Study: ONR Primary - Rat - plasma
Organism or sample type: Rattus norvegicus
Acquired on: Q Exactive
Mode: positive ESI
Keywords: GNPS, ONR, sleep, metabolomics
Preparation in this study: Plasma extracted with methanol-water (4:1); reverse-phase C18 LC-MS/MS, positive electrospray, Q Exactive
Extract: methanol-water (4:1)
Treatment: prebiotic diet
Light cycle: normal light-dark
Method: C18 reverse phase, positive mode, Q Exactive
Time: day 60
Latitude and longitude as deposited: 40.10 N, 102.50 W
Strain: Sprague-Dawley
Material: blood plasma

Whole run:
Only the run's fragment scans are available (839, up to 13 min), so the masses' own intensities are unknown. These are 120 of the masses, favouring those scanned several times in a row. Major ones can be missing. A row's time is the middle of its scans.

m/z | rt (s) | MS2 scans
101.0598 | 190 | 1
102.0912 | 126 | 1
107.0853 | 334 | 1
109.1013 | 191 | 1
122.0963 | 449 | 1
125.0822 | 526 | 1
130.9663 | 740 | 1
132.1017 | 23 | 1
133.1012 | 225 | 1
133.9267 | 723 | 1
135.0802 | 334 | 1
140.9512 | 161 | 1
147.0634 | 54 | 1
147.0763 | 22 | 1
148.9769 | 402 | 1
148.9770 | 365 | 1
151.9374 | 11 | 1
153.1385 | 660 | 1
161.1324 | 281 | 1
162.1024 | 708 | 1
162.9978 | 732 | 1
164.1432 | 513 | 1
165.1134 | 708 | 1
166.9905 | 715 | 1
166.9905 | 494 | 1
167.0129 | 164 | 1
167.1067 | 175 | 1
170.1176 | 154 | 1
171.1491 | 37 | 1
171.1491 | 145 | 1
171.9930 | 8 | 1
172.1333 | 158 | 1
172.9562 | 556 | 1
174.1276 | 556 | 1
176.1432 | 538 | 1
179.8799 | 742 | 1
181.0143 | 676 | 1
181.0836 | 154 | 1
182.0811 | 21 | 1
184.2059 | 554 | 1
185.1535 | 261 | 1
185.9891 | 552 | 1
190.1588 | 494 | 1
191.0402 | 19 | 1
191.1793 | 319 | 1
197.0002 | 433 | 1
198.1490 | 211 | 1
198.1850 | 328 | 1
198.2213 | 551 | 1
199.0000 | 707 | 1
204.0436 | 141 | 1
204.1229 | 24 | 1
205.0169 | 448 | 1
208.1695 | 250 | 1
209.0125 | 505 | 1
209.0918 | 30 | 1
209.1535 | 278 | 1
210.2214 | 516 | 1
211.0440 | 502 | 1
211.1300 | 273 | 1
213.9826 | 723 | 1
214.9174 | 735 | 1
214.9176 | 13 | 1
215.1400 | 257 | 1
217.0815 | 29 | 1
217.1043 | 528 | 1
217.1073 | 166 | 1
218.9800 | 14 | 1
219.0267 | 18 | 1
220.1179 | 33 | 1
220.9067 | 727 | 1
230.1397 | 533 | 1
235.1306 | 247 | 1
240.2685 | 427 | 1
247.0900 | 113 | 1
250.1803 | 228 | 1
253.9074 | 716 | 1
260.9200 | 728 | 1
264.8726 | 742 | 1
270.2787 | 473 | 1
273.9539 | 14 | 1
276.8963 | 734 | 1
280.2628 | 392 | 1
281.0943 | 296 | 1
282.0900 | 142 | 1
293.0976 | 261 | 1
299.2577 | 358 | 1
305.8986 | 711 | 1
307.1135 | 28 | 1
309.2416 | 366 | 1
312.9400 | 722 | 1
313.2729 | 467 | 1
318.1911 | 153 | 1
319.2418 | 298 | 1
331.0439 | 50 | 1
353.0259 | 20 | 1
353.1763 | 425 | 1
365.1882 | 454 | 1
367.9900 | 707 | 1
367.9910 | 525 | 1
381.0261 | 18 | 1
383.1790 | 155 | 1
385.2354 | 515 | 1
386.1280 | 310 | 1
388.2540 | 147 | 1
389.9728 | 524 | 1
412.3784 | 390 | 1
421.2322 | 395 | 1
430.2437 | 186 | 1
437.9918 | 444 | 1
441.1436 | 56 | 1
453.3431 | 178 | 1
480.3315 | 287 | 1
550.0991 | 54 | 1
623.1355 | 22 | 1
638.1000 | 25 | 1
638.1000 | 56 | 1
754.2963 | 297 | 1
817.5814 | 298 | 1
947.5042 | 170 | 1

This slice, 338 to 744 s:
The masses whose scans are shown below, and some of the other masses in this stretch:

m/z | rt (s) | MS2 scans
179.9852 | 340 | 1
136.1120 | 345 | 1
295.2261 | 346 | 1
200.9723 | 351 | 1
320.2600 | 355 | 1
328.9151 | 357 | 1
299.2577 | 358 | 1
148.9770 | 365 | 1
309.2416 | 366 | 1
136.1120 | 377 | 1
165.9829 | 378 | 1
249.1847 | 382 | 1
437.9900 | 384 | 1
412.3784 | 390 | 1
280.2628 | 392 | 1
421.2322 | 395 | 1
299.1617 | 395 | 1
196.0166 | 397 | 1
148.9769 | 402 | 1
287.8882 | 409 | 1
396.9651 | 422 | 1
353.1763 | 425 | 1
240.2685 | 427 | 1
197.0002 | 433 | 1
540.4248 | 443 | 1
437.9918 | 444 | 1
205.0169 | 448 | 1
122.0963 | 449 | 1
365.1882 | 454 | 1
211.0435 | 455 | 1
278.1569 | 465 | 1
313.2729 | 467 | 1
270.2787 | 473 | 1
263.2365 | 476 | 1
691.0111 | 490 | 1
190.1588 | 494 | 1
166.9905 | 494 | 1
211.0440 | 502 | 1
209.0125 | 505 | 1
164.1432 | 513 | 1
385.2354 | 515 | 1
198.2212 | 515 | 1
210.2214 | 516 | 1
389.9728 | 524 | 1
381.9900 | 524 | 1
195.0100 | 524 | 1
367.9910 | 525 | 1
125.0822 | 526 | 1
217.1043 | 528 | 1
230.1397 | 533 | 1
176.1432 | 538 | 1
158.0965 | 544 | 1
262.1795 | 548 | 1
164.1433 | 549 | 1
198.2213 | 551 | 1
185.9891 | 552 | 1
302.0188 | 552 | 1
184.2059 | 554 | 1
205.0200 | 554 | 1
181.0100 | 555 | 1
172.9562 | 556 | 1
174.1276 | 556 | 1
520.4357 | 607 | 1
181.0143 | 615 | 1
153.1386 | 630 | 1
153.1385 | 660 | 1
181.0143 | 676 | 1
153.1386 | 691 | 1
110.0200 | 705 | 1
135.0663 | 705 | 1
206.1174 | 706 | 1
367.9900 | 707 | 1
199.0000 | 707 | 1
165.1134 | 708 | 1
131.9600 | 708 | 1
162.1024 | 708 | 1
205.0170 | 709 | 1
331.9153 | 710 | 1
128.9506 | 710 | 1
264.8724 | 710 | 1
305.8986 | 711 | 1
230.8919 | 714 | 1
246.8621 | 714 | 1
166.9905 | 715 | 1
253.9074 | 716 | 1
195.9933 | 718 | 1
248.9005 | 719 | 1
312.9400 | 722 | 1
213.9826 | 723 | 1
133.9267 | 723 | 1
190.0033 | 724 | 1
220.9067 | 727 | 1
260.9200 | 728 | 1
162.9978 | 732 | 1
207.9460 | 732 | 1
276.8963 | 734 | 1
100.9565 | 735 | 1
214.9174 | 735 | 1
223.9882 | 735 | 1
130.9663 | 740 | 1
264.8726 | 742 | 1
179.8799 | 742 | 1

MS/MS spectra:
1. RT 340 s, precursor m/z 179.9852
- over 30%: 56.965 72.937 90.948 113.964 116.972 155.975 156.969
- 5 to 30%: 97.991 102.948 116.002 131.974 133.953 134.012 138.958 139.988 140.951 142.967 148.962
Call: Probably not a sample metabolite as such: iron adduct ion, FeC5H6N3O+.

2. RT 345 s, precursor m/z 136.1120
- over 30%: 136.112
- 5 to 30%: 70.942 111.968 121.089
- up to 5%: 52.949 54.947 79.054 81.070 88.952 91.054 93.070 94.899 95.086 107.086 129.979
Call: Ion formula C9H14N+; adduct and structure open.

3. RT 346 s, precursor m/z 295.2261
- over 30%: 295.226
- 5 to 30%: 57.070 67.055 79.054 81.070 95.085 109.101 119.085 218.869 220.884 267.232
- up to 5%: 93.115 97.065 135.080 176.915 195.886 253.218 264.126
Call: Ion formula C18H31O3+; adduct and structure open. A better scan would help confirm this.
Peak assignments: 57.070 C4H9+; 67.055 C5H7+; 79.054 C6H7+; 81.070 C6H9+; 95.085 C7H11+; 97.065 C6H9O+; 109.101 C8H13+; 119.085 C9H11+; 135.080 C9H11O+; 267.232 C17H31O2+; 295.226 precursor

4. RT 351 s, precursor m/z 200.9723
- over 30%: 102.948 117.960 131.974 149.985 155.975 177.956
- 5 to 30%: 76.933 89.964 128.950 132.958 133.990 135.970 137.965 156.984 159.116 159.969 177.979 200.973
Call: Likely inorganic or metal-containing ion.

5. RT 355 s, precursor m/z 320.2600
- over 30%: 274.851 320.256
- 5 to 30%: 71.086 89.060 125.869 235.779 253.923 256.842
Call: No confident formula. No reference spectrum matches.

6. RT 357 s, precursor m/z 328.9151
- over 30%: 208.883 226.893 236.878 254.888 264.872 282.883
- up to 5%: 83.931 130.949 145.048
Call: Likely inorganic or metal-containing ion.

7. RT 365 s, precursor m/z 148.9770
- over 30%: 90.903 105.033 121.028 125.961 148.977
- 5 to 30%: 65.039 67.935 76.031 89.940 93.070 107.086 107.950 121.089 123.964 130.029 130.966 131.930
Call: Precursor loses H2O to 130.966. No confident formula. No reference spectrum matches.

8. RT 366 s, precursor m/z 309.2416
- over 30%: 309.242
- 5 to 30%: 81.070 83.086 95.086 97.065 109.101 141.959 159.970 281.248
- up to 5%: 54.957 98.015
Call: Best ion formula, uncertain: C19H33O3+.
Peak assignments: 81.070 C6H9+; 83.086 C6H11+; 95.086 C7H11+; 97.065 C6H9O+; 109.101 C8H13+; 281.248 C18H33O2+; 309.242 precursor

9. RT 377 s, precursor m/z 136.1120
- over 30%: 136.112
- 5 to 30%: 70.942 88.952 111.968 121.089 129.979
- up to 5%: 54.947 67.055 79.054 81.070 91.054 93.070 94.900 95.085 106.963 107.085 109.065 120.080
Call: Ion formula C9H14N+; adduct and structure open.

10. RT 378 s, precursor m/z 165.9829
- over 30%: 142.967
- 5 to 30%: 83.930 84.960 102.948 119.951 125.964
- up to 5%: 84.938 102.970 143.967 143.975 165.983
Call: Likely inorganic or metal-containing ion.

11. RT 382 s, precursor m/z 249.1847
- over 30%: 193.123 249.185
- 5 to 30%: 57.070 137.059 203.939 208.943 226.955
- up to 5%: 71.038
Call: [M+H]+ of C16H24O2, probably 3',5'-Bis(tert-butyl)-4'-hydroxyacetophenone, CC(=O)c1cc(C(C)(C)C)c(O)c(C(C)(C)C)c1.
Peak assignments: 57.070 C4H9+ from *C(C)(C)C; 137.059 C8H9O2+; 193.123 C12H17O2+ from *c1cc(C(C)=O)cc(C(C)(C)C)c1O; 249.185 precursor
Ranked candidates for C16H24O2 [M+H]+: 3',5'-Bis(tert-butyl)-4'-hydroxyacetophenone, CC(=O)c1cc(C(C)(C)C)c(O)c(C(C)(C)C)c1: 0.71; not listed: 0.29

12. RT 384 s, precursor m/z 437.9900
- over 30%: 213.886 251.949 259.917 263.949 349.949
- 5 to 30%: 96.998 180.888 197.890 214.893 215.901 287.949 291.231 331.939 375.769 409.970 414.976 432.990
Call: Likely inorganic or metal-containing ion.

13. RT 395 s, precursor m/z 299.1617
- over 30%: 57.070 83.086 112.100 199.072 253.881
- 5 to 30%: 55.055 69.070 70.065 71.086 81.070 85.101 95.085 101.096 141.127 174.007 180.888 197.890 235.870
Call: No confident formula. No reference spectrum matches.

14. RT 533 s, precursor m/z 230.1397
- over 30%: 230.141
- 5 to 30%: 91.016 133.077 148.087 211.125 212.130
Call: Best ion formula, uncertain: C12H16N5+. The call may need more than this one scan.

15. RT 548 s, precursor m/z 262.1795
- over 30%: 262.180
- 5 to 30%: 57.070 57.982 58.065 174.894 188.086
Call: Ion formula C16H24NO2+; adduct and structure open. A better scan would help confirm this.
Peak assignments: 57.070 C4H9+; 58.065 C3H8N+; 262.180 precursor
Ranked candidates for C16H25NO3 [M+H-H2O]+: Axomadol, COc1cccc(C2(O)CC(O)CCC2CN(C)C)c1: 0.25; not listed: 0.75

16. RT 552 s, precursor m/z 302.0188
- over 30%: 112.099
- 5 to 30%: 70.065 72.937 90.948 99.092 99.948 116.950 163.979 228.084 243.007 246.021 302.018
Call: Candidate ion formulas, none certain: C11H13ClN3OS2+, score 0.11. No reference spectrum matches.

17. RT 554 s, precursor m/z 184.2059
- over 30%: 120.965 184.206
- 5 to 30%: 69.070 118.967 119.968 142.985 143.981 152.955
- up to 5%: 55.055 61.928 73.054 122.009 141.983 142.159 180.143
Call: No confident formula. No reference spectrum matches.

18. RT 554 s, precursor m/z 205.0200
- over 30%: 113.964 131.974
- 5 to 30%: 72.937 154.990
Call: Likely inorganic or metal-containing ion.

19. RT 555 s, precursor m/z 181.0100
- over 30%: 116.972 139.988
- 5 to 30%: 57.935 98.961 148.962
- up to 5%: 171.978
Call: Likely inorganic or metal-containing ion.

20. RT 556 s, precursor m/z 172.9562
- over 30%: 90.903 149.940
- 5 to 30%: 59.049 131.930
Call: Likely inorganic or metal-containing ion.

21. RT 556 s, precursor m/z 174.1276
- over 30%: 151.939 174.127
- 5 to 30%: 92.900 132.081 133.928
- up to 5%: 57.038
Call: Best ion formula, uncertain: C12H16N+.

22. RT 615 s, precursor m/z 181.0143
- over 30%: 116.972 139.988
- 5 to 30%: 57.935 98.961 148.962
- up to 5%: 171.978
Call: Likely inorganic or metal-containing ion.

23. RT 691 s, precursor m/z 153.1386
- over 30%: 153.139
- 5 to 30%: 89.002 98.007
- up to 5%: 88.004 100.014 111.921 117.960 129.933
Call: Best ion formula, uncertain: C9H17N2+. A better scan would help confirm this.

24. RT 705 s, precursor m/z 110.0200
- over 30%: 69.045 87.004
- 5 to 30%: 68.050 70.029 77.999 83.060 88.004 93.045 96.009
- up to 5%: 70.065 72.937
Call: No confident formula. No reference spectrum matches.

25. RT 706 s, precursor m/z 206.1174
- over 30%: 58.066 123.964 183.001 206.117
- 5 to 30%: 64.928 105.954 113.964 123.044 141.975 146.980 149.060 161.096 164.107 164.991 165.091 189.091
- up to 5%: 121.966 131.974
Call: Ion formula C12H16NO2+; adduct and structure open. A better scan would help confirm this.

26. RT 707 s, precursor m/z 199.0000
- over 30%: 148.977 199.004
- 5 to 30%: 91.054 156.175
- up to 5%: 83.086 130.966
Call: No confident formula. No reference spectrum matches.

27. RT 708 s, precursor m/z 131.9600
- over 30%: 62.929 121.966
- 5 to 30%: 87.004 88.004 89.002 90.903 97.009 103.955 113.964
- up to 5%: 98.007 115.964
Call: Likely inorganic or metal-containing ion.

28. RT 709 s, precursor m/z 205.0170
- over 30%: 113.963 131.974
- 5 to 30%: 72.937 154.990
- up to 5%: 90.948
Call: Likely inorganic or metal-containing ion.

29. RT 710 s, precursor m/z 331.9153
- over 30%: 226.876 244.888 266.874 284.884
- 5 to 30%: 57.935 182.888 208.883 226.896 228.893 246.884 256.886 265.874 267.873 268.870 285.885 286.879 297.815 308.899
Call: Likely inorganic or metal-containing ion.

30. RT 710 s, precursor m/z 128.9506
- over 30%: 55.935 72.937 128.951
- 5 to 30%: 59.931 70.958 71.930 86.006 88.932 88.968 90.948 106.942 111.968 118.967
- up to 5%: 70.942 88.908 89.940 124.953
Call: Likely inorganic or metal-containing ion.

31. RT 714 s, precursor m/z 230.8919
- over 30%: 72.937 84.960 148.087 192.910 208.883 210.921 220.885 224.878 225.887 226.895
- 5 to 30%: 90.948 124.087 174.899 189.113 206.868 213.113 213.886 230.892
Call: Likely inorganic or metal-containing ion.

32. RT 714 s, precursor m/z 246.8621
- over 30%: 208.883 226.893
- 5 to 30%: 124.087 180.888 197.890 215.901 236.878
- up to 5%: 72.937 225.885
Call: Likely inorganic or metal-containing ion.

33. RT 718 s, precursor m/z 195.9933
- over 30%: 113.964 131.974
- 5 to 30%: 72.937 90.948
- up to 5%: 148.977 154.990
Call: Likely inorganic or metal-containing ion.

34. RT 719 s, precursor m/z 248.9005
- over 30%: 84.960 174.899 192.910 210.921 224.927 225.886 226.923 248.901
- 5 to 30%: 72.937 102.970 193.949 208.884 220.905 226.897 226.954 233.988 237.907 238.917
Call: Likely inorganic or metal-containing ion.

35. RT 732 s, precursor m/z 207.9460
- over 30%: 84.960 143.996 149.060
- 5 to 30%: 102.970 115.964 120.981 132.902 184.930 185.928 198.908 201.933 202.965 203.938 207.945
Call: Likely inorganic or metal-containing ion.

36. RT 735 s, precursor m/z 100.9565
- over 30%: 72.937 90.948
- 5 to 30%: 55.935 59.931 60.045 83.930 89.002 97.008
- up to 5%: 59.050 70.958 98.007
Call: Likely inorganic or metal-containing ion.

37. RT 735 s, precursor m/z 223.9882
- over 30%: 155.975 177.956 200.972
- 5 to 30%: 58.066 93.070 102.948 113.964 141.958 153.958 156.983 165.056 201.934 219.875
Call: Likely inorganic or metal-containing ion.

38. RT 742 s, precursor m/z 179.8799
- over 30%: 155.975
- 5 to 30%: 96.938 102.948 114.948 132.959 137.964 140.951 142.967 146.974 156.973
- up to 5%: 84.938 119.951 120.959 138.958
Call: Likely inorganic or metal-containing ion.

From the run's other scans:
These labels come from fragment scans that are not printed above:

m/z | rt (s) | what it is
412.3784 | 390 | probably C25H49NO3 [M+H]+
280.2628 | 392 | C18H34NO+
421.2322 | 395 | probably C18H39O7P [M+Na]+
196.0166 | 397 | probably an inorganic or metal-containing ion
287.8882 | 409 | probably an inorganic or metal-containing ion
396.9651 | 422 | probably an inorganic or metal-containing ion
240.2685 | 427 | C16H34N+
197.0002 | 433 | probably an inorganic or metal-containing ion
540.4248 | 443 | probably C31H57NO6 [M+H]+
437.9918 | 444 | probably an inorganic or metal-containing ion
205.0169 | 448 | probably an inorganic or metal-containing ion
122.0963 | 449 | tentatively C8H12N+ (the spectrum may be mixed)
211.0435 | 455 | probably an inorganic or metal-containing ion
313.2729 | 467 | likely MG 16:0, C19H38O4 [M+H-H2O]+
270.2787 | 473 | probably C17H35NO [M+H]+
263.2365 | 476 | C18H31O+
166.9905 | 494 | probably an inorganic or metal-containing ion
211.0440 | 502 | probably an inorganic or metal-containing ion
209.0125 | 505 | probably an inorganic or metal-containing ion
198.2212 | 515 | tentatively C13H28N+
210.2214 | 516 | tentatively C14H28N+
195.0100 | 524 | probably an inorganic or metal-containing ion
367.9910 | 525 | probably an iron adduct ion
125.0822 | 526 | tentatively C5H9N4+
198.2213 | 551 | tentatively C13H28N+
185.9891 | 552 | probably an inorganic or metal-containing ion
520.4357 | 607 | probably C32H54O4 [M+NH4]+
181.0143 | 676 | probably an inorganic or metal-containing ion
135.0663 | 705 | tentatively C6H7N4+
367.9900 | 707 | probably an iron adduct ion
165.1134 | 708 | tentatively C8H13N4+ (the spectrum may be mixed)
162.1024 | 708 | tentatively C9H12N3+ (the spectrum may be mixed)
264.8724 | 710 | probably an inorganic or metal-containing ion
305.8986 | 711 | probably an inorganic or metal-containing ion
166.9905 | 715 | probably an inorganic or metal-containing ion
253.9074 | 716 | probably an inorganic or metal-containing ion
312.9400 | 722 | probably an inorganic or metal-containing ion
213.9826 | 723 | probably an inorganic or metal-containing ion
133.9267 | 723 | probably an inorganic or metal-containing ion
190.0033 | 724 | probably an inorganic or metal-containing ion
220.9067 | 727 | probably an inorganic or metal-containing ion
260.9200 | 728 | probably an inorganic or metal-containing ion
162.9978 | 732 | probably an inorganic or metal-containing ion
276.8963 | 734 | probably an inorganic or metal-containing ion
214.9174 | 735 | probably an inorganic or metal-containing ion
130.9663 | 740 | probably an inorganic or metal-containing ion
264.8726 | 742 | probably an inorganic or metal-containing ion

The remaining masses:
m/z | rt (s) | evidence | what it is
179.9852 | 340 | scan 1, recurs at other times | probably an iron adduct ion (perhaps background, or a peak's tail)
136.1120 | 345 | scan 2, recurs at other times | probably C9H14N+ (perhaps background, or a peak's tail)
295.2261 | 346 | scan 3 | probably C18H31O3+
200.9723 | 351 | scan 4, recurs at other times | probably an inorganic or metal-containing ion (perhaps background, or a peak's tail)
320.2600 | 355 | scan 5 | no label
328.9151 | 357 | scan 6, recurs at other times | probably an inorganic or metal-containing ion (perhaps background, or a peak's tail)
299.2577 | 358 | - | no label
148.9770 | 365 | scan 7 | no label
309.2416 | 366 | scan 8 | tentatively C19H33O3+
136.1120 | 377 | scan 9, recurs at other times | probably C9H14N+ (perhaps background, or a peak's tail)
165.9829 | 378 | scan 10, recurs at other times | probably an inorganic or metal-containing ion (perhaps background, or a peak's tail)
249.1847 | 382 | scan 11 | likely 3',5'-Bis(tert-butyl)-4'-hydroxyacetophenone, C16H24O2 [M+H]+, usually a lab contaminant
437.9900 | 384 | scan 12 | probably an inorganic or metal-containing ion
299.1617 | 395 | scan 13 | no label
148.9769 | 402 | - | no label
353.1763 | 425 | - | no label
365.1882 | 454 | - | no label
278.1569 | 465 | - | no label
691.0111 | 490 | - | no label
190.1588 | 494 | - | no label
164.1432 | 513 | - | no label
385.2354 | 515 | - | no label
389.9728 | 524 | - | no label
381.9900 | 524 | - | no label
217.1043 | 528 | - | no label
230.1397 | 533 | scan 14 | tentatively C12H16N5+
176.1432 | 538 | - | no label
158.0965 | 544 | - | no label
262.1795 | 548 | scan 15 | probably C16H24NO2+
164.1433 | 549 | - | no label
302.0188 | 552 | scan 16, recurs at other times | no label (perhaps background, or a peak's tail)
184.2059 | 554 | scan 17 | no label
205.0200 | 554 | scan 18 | probably an inorganic or metal-containing ion
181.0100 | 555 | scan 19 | probably an inorganic or metal-containing ion
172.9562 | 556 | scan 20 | probably an inorganic or metal-containing ion
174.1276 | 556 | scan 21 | tentatively C12H16N+
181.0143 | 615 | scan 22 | probably an inorganic or metal-containing ion
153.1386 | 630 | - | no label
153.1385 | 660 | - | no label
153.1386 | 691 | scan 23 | tentatively C9H17N2+
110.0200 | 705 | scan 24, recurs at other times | no label (perhaps background, or a peak's tail)
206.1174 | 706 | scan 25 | probably C12H16NO2+
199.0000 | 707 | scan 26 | no label
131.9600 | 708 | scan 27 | probably an inorganic or metal-containing ion
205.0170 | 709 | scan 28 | probably an inorganic or metal-containing ion
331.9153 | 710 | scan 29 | probably an inorganic or metal-containing ion
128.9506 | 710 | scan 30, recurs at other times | probably an inorganic or metal-containing ion (perhaps background, or a peak's tail)
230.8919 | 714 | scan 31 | probably an inorganic or metal-containing ion
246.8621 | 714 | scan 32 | probably an inorganic or metal-containing ion
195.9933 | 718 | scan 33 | probably an inorganic or metal-containing ion
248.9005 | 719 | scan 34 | probably an inorganic or metal-containing ion
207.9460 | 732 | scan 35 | probably an inorganic or metal-containing ion
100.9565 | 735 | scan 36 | probably an inorganic or metal-containing ion
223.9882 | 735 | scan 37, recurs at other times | probably an inorganic or metal-containing ion (perhaps background, or a peak's tail)
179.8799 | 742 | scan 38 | probably an inorganic or metal-containing ion